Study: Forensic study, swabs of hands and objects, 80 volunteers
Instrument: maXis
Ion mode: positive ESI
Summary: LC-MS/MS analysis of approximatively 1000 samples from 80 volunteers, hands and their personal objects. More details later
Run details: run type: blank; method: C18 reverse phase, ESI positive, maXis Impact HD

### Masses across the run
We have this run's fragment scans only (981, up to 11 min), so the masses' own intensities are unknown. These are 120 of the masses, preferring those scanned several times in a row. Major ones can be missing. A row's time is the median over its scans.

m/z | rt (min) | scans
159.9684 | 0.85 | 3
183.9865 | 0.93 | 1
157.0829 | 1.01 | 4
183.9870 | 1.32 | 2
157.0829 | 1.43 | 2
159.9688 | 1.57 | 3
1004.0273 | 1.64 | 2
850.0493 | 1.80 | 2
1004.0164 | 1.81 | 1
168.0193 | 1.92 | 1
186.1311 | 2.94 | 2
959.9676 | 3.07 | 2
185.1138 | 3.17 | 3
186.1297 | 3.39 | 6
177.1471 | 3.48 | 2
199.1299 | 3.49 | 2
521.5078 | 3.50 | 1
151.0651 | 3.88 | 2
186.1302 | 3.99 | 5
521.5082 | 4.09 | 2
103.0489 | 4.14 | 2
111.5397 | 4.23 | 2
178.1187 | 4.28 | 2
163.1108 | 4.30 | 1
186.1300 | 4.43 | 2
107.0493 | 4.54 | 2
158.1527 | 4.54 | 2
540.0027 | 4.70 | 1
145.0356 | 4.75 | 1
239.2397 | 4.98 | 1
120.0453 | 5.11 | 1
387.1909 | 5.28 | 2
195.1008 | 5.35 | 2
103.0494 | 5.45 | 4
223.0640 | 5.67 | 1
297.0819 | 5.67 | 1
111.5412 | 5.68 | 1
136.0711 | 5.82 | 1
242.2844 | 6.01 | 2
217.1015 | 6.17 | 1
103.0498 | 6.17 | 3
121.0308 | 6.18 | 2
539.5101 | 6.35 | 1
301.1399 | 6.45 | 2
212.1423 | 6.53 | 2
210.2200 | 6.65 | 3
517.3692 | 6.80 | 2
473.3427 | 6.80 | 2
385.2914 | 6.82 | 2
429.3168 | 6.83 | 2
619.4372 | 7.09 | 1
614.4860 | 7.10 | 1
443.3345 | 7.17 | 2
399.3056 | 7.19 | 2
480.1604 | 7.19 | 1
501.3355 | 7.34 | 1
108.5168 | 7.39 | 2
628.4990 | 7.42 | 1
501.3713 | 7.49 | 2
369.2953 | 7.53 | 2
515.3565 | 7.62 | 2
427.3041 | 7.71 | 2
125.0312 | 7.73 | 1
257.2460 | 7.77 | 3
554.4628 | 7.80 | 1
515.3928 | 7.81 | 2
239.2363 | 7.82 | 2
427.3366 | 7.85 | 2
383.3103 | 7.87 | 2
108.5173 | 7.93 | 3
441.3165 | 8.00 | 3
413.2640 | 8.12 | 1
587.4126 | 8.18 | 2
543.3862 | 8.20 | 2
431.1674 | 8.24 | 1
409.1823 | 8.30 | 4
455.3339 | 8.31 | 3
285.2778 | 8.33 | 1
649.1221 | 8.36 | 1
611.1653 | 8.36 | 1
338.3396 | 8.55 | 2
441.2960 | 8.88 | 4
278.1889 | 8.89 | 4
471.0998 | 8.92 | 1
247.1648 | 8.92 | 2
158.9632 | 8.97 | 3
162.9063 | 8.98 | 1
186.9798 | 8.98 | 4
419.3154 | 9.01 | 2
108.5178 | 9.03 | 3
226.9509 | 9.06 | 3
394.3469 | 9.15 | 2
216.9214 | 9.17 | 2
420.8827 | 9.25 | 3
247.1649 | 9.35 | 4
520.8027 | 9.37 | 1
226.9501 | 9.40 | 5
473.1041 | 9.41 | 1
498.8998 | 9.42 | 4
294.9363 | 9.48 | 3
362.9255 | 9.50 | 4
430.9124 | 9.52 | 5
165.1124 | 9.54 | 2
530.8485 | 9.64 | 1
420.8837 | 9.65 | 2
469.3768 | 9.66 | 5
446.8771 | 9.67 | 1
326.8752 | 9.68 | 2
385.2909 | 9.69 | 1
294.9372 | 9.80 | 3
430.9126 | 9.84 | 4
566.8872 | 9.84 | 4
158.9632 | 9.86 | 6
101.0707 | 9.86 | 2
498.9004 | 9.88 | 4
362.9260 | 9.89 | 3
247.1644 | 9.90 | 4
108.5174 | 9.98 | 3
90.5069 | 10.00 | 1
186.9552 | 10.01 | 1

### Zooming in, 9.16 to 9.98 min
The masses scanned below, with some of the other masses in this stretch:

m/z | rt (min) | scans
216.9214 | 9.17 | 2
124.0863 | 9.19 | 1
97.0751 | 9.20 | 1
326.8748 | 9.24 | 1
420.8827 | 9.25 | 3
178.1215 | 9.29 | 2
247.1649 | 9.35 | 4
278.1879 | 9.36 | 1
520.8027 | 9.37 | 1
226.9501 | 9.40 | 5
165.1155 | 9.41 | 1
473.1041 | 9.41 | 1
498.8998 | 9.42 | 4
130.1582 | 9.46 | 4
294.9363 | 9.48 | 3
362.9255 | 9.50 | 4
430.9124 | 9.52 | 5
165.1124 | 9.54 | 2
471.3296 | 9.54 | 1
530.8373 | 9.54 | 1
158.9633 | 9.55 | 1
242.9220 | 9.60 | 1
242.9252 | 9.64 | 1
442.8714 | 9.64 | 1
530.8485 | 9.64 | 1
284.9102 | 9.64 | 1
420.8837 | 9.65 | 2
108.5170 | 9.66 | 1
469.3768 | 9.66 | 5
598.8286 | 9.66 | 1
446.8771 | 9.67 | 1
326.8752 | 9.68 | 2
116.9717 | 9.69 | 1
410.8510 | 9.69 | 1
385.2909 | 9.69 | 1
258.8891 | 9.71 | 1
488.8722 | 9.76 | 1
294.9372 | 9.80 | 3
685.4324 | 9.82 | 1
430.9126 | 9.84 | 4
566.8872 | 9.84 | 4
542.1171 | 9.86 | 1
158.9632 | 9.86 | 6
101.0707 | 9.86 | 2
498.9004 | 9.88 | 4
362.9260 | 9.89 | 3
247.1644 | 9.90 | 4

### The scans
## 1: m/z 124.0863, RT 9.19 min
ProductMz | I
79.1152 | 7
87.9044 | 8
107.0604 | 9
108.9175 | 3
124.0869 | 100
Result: Likely formula C6H9N3 ([M+H]+, ion C6H10N3+).

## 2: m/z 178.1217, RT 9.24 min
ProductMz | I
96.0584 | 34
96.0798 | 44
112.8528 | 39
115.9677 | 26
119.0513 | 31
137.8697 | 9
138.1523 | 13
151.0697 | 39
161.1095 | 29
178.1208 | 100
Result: Likely formula C11H15NO ([M+H]+, ion C11H16NO+).

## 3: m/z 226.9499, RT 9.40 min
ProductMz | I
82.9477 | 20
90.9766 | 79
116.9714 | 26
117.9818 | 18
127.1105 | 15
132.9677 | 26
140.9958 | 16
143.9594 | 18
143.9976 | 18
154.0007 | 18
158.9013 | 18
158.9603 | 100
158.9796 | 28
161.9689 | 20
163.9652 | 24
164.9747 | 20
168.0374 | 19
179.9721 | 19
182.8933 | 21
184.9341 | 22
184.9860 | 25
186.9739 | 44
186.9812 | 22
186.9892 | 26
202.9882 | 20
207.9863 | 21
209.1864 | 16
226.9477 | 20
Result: Likely salt cluster ion. This scan alone may not settle the call.

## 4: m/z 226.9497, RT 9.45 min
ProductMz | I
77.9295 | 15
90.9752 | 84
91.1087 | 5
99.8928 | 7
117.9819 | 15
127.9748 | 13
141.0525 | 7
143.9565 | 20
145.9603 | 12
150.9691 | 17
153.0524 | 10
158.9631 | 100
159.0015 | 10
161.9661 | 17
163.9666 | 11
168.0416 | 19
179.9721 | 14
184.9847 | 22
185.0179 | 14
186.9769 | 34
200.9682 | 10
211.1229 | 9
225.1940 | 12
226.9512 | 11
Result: Likely salt cluster ion. This scan alone may not settle the call.

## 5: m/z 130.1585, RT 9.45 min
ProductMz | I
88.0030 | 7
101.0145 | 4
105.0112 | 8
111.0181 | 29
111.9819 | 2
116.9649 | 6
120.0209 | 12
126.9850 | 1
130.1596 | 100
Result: Tentative composition C8H20N+.

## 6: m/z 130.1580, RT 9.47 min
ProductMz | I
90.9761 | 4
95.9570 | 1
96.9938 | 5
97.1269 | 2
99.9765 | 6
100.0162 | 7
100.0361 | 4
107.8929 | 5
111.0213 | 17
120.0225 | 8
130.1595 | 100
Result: Tentative composition C8H20N+. This scan alone may not settle the call.

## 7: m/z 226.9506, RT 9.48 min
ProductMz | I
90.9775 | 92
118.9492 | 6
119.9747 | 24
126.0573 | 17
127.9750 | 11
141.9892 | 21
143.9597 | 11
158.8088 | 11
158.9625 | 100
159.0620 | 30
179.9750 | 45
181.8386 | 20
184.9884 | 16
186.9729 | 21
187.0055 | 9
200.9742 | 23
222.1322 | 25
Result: Likely salt cluster ion. This scan alone may not settle the call.

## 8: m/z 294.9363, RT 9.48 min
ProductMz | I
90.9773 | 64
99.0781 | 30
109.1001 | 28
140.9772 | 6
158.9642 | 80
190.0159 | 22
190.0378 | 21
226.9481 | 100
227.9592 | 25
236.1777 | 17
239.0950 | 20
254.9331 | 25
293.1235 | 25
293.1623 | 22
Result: Likely salt cluster ion.

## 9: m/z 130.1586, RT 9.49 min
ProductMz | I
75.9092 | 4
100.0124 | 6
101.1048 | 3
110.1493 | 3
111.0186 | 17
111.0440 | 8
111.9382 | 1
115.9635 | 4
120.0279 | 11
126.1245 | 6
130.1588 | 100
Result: Tentative composition C8H20N+. This scan alone may not settle the call.

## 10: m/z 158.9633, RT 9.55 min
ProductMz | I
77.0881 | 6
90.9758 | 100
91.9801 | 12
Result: Likely salt cluster ion. This scan alone may not settle the call.

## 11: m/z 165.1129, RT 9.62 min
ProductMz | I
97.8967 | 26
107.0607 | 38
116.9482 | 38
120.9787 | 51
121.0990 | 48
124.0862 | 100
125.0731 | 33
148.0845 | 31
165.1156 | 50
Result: Tentative composition C8H13N4+.

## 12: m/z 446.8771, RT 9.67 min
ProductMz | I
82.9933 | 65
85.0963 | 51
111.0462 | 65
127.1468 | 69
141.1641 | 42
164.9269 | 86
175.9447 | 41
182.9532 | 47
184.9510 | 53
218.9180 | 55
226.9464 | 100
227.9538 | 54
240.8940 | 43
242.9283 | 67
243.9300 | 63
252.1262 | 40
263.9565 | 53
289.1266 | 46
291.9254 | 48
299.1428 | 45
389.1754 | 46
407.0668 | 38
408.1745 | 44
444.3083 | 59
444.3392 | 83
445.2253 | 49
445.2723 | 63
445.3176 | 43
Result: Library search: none. No formula scored well.

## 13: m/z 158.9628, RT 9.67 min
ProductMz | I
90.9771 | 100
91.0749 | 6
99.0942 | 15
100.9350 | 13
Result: Likely salt cluster ion. This scan alone may not settle the call.

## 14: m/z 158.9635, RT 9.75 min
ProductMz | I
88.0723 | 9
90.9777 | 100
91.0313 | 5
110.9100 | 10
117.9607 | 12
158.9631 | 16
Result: Likely salt cluster ion. This scan alone may not settle the call.

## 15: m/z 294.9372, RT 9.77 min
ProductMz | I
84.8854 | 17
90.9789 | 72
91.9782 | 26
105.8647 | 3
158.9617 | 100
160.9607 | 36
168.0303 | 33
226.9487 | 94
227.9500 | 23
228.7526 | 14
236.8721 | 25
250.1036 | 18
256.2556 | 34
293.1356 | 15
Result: Likely salt cluster ion.

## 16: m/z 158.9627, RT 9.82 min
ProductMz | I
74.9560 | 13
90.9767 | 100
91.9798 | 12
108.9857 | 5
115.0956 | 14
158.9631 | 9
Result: Likely salt cluster ion.

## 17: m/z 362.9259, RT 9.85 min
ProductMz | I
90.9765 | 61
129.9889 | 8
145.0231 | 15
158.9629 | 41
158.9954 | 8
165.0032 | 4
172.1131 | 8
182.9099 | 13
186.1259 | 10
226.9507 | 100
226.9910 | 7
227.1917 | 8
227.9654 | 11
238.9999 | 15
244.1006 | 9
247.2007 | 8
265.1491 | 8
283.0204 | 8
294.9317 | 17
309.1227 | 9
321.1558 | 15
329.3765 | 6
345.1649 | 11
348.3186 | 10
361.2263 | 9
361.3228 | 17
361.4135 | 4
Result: Likely salt cluster ion. This scan alone may not settle the call.

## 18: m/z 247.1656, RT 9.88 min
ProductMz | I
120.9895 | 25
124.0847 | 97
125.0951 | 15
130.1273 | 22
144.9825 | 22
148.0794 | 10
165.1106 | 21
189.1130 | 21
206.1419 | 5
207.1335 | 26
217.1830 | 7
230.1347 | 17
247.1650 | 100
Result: Tentative composition C12H19N6+. This scan alone may not settle the call.

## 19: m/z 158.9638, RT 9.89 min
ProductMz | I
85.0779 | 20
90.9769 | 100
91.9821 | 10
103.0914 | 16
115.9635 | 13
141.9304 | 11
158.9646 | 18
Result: Likely salt cluster ion. This scan alone may not settle the call.

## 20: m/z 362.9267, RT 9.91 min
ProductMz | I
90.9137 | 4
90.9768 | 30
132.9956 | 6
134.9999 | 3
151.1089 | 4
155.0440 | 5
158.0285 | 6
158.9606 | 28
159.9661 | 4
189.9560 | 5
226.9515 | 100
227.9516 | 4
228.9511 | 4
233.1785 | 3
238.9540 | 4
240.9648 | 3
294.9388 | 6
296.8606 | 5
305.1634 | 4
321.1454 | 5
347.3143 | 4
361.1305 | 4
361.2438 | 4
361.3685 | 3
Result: Likely salt cluster ion. This scan alone may not settle the call.

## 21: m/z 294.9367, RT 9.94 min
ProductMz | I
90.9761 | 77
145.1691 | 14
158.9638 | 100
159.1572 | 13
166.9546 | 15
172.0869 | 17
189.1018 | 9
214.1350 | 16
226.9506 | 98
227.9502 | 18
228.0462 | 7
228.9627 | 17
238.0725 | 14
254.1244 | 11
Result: Likely salt cluster ion.

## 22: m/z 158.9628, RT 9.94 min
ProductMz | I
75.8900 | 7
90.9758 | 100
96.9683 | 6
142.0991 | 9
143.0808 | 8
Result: Likely salt cluster ion. This scan alone may not settle the call.

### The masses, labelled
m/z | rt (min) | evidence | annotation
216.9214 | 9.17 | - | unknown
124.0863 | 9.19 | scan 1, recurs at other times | probably C6H9N3 [M+H]+ (perhaps background, or a peak's tail)
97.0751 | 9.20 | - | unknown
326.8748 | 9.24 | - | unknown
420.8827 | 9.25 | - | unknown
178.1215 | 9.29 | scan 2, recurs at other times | probably C11H15NO [M+H]+ (perhaps background, or a peak's tail)
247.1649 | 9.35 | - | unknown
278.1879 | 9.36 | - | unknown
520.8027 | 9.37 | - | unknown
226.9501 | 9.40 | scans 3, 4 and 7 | probably a salt cluster ion
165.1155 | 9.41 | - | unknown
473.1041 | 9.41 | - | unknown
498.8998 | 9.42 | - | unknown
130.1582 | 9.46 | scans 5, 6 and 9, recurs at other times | tentatively C8H20N+ (perhaps background, or a peak's tail)
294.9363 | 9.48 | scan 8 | probably a salt cluster ion
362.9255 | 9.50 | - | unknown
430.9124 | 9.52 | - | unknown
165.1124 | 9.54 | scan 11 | tentatively C8H13N4+
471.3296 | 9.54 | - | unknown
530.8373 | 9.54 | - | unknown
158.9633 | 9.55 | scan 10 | probably a salt cluster ion
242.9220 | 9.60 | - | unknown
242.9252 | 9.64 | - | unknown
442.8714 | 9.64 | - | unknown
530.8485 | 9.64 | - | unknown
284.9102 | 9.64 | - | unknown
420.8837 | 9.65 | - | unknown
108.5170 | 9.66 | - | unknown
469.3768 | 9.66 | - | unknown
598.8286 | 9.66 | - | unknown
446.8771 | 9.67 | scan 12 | unknown
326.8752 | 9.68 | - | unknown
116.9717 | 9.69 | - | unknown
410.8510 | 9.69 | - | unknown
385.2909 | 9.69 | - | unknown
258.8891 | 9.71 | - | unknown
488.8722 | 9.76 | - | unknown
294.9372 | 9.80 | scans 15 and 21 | probably a salt cluster ion
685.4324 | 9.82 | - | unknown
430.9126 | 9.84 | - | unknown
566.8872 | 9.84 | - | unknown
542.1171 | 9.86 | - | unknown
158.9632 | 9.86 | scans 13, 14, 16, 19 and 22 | probably a salt cluster ion
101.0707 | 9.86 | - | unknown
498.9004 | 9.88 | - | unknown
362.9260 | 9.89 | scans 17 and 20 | probably a salt cluster ion
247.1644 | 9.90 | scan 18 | tentatively C12H19N6+